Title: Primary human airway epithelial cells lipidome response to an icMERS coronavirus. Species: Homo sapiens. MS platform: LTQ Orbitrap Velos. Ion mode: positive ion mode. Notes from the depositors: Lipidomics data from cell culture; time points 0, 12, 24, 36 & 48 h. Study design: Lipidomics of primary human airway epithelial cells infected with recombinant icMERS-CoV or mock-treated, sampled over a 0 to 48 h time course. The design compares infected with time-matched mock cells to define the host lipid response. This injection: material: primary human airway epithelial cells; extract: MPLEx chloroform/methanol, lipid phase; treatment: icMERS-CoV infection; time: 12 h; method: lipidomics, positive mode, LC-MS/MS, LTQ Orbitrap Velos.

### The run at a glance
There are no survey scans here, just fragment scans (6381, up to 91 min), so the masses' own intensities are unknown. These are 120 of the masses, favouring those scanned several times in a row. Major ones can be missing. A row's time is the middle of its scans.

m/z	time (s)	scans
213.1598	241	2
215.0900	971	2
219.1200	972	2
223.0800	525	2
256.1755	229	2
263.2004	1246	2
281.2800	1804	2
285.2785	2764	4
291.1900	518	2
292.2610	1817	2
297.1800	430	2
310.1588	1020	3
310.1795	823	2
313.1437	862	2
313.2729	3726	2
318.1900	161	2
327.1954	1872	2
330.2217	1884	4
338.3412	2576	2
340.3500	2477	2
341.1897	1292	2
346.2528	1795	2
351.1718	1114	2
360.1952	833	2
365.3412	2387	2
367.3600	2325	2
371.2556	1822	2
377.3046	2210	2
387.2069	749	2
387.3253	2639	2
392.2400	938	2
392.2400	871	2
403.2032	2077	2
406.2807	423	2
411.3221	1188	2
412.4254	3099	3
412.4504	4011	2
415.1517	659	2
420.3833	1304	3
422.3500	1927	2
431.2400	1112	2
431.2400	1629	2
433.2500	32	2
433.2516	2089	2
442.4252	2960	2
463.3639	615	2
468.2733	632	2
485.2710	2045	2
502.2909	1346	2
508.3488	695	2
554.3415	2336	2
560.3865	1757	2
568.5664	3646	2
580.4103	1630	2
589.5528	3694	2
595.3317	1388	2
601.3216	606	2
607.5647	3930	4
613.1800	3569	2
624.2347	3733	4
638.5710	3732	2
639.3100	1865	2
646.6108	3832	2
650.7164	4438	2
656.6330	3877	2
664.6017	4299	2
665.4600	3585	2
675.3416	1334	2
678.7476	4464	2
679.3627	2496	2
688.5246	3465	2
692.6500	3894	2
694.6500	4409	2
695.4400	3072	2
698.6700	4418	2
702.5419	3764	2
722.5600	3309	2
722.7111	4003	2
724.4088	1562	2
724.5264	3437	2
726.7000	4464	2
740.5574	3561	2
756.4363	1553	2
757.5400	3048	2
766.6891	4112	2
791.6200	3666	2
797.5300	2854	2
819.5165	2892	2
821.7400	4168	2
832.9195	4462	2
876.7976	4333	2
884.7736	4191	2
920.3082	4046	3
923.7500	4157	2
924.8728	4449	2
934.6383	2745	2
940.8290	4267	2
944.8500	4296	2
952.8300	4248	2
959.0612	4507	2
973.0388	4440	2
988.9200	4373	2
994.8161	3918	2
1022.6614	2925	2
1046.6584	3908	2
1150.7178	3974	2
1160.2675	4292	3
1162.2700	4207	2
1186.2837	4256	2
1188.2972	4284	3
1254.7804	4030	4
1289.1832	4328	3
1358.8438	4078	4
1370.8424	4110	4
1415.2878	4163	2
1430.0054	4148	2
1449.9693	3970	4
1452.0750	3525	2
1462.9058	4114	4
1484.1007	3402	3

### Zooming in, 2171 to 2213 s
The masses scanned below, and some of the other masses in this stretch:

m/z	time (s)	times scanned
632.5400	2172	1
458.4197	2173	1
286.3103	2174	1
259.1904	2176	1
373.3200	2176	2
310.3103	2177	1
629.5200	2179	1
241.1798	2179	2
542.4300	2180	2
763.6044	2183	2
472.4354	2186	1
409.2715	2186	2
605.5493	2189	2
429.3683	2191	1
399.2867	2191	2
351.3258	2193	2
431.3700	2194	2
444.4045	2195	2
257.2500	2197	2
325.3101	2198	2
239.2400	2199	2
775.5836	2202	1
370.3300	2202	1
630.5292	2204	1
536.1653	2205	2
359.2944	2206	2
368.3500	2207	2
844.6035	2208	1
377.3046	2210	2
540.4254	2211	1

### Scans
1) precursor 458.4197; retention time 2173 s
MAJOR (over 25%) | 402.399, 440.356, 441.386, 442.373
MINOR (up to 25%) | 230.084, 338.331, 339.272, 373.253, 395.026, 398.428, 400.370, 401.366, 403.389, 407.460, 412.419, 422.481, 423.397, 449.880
Tentative composition C27H56NO4+. This scan alone may not settle the call. Much of the strong signal is not assigned to this ion.

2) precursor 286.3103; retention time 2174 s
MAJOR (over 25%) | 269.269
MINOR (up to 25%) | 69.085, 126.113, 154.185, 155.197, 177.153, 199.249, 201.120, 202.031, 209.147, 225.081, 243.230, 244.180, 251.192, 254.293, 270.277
Tentative composition C18H40NO+. This scan alone may not settle the call.

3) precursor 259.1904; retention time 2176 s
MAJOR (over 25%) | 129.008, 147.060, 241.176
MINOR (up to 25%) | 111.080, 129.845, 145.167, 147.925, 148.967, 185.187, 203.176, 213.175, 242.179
Tentative composition C14H27O4+. This scan alone may not settle the call. Much of the strong signal is not assigned to this ion.

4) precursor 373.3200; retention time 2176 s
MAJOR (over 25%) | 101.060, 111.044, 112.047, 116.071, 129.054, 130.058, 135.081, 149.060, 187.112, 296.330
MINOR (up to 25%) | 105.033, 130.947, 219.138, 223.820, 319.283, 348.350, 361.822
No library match. No formula scored well. Fragments with one fitting formula: 135.081 C9H11O+, 116.071 C5H10NO2+, 101.060 C5H9O2+.

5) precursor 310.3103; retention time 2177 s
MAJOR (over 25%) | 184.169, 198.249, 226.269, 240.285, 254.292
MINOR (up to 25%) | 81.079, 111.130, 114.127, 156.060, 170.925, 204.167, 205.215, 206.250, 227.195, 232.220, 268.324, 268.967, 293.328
Tentative composition C20H40NO+. This scan alone may not settle the call. Much of the strong signal is not assigned to this ion.

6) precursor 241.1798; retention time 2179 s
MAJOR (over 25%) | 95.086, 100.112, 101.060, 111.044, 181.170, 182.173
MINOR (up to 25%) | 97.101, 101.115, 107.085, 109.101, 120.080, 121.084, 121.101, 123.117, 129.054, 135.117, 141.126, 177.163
Tentative composition C14H25O3+. Another ion of the same compound would help confirm this.
Peak assignments:
  177.163 C13H21+ (loss of CH2O2 + H2O)
  135.117 C10H15+
  129.054 C6H9O3+
  123.117 C9H15+
  121.101 C9H13+
  111.044 C6H7O2+
  109.101 C8H13+
  107.085 C8H11+
  101.060 C5H9O2+
  97.101 C7H13+
  95.086 C7H11+

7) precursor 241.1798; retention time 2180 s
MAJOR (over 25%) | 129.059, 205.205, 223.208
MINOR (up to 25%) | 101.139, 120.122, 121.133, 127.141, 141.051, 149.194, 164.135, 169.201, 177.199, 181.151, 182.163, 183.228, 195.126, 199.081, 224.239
Tentative composition C14H25O3+. Another ion of the same compound would help confirm this. Much of the strong signal is not assigned to this ion.

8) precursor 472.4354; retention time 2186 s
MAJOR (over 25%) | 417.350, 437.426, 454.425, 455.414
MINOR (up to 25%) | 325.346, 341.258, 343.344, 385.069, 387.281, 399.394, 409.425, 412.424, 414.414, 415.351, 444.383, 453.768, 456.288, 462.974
Tentative composition C28H58NO4+.

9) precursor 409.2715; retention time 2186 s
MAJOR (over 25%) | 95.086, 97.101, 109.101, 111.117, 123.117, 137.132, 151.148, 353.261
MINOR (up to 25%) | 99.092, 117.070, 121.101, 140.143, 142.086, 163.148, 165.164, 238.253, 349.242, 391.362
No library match. No formula scored well. Fragments with one fitting formula: 165.164 C12H21+, 163.148 C12H19+, 151.148 C11H19+, 140.143 C9H18N+, 137.132 C10H17+, 123.117 C9H15+, 121.101 C9H13+, 117.070 C9H9+, 111.117 C8H15+, 109.101 C8H13+, 99.092 C5H11N2+, 97.101 C7H13+, 95.086 C7H11+.

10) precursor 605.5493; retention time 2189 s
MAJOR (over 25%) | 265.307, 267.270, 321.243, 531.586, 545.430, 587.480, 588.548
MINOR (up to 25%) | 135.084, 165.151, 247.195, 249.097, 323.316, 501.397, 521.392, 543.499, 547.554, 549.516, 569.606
The ion is C39H73O4+. This scan alone may not settle the call.

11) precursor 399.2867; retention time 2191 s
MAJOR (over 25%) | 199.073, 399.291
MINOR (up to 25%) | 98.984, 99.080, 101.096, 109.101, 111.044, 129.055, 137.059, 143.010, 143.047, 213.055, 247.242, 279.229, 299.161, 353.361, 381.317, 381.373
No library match. No formula scored well. Fragments with one fitting formula: 109.101 C8H13+.

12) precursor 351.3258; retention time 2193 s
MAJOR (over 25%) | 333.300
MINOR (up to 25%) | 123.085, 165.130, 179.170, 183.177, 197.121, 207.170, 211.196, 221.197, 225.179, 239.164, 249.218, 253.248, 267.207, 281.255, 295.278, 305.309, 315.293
The ion is C23H43O2+. This scan alone may not settle the call. Much of the strong signal is not assigned to this ion.

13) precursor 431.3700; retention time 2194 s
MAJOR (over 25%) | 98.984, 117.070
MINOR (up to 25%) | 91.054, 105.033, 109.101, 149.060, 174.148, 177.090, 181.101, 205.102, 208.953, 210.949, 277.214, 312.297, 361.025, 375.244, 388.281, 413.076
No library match. No formula scored well. Fragments with one fitting formula: 117.070 C9H9+, 91.054 C7H7+.

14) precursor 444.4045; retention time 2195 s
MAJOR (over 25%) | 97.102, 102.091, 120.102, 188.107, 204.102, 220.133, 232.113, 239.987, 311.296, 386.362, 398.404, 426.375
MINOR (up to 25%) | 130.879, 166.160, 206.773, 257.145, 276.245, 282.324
The ion is C26H54NO4+.

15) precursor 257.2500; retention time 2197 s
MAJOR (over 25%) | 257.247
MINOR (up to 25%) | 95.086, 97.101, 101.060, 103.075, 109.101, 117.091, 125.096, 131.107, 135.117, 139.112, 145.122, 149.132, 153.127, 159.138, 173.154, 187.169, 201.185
Tentative composition C16H33O2+.
Peak assignments:
  257.247 C16H33O2+ precursor
  201.185 C12H25O2+ (loss of C4H8)
  187.169 C11H23O2+ (loss of C5H10)
  173.154 C10H21O2+ (loss of C6H12)
  159.138 C9H19O2+ (loss of C7H14)
  145.122 C8H17O2+
  139.112 C9H15O+
  135.117 C10H15+
  131.107 C7H15O2+
  125.096 C8H13O+
  117.091 C6H13O2+
  109.101 C8H13+
  103.075 C5H11O2+
  101.060 C5H9O2+
  97.101 C7H13+
  95.086 C7H11+
Structure candidates for C16H32O2 [M+H]+, most likely first:
  Methyl pentadecanoate, CCCCCCCCCCCCCCC(=O)OC, p=0.18
  something else, p=0.82

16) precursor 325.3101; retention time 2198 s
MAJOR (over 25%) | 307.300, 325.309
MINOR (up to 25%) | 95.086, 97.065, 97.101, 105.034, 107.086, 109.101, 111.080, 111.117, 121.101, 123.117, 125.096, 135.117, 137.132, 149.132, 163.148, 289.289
Likely formula C21H40O2 ([M+H]+, ion C21H41O2+).
Peak assignments:
  325.309 C21H41O2+ precursor
  307.300 C21H39O+ (loss of H2O)
  289.289 C21H37+ (loss of 2 H2O)
  163.148 C12H19+
  149.132 C11H17+
  137.132 C10H17+
  135.117 C10H15+
  125.096 C8H13O+
  123.117 C9H15+
  121.101 C9H13+
  111.117 C8H15+
  111.080 C7H11O+
  109.101 C8H13+
  107.086 C8H11+
  97.101 C7H13+
  97.065 C6H9O+
  95.086 C7H11+

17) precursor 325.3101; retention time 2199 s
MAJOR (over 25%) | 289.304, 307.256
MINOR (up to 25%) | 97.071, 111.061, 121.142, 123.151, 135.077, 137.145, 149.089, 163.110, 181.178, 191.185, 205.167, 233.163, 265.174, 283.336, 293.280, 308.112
The ion is C21H41O2+. This scan alone may not settle the call. Much of the strong signal is not assigned to this ion.

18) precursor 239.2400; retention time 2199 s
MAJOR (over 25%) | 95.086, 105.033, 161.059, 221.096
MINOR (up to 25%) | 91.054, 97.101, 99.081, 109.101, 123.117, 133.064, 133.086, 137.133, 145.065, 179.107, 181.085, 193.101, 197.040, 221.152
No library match. No formula scored well.

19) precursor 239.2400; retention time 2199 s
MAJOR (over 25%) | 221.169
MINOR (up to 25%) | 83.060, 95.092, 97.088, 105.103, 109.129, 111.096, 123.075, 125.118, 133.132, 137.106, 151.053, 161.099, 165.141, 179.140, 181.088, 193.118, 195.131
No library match. No formula scored well.

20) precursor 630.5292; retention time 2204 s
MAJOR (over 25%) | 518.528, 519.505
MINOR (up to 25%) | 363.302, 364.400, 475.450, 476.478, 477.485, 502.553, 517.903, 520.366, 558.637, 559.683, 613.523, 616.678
Likely inorganic or metal-containing ion.

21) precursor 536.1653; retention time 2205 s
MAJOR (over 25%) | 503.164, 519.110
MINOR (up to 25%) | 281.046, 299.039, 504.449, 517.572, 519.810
Likely siloxane background ion. This scan alone may not settle the call.

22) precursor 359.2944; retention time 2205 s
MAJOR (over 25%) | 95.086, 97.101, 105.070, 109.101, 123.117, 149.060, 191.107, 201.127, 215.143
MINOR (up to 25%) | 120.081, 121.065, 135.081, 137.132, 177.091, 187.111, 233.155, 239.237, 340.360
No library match. Candidate ion formulas, none certain: C24H39O2+, score 0.84. Assuming C24H39O2+: assigned ions: 239.237 C16H31O+, 233.155 C15H21O2+, 215.143 C15H19O+, 201.127 C14H17O+, 191.107 C12H15O2+, 187.111 C13H15O+, 177.091 C11H13O2+, 149.060 C9H9O2+, 137.132 C10H17+, 135.081 C9H11O+, 123.117 C9H15+, 121.065 C8H9O+, 109.101 C8H13+, 105.070 C8H9+, 97.101 C7H13+, 95.086 C7H11+.

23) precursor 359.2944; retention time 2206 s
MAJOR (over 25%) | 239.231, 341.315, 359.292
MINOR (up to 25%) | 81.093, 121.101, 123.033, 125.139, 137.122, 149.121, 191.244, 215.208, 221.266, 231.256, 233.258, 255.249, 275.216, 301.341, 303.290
Tentative composition C24H39O2+. This scan alone may not settle the call.

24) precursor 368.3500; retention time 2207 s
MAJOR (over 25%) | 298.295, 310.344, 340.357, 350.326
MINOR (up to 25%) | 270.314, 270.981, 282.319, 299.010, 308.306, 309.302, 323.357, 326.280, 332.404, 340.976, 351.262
The ion is C23H46NO2+. This scan alone may not settle the call.

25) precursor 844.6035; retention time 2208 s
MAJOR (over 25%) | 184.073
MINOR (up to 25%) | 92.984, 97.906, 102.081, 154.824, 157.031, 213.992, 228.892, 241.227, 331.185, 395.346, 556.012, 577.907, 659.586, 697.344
Probably PC 38:3;O2, C46H86NO10P, as [M+H]+.
Peak assignments:
  184.073 C5H15NO4P+

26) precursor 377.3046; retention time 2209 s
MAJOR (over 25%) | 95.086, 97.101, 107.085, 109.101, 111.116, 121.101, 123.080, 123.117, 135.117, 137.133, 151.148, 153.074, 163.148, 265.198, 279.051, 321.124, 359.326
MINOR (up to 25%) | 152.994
The ion is C24H41O3+.
Peak assignments:
  163.148 C12H19+
  151.148 C11H19+
  137.133 C10H17+
  135.117 C10H15+
  123.117 C9H15+
  123.080 C8H11O+
  121.101 C9H13+
  111.116 C8H15+
  109.101 C8H13+
  107.085 C8H11+
  97.101 C7H13+
  95.086 C7H11+

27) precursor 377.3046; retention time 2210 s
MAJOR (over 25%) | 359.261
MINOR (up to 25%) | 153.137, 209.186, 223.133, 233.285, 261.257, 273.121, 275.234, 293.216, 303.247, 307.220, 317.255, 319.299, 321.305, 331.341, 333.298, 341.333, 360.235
Tentative composition C24H41O3+. Much of the strong signal is not assigned to this ion.

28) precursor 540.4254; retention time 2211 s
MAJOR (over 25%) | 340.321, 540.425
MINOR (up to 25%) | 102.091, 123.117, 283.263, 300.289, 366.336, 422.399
Likely formula C31H57NO6 ([M+H]+, ion C31H58NO6+).
Peak assignments:
  540.425 C31H58NO6+ precursor
  366.336 C23H44NO2+
  340.321 C21H42NO2+
  300.289 C18H38NO2+
  283.263 C18H35O2+
  123.117 C9H15+
Structure candidates for C31H57NO6 [M+H]+, most likely first:
  CCCCCCCCCCCCCCCC(=O)OCCN1C(C)(C)CC(OC(=O)CCC(=O)O)CC1(C)C (in silico), p=0.22
  something else, p=0.78

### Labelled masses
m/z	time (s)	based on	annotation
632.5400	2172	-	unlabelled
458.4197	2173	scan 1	tentatively C27H56NO4+ (the spectrum may be mixed)
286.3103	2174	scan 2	tentatively C18H40NO+
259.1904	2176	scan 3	tentatively C14H27O4+ (the spectrum may be mixed)
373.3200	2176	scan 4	unlabelled
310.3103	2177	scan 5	tentatively C20H40NO+ (the spectrum may be mixed)
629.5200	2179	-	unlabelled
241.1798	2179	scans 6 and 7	tentatively C14H25O3+
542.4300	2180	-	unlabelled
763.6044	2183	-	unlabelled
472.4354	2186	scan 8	tentatively C28H58NO4+
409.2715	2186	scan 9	unlabelled
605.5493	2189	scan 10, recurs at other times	probably C39H73O4+ (perhaps background, or a peak's tail)
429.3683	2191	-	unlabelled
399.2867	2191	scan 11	unlabelled
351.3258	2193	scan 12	probably C23H43O2+ (the spectrum may be mixed)
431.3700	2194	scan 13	unlabelled
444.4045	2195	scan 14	probably C26H54NO4+
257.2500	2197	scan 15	tentatively C16H33O2+
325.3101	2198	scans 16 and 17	probably C21H40O2 [M+H]+
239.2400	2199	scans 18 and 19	unlabelled
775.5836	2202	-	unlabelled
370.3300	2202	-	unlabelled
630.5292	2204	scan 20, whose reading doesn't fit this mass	unlabelled
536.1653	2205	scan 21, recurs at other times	probably a siloxane background ion (perhaps background, or a peak's tail)
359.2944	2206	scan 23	tentatively C24H39O2+
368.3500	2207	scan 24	probably C23H46NO2+
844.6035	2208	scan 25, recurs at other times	likely PC 38:3;O2, C46H86NO10P [M+H]+ (perhaps background, or a peak's tail)
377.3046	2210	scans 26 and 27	C24H41O3+
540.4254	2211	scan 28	probably C31H57NO6 [M+H]+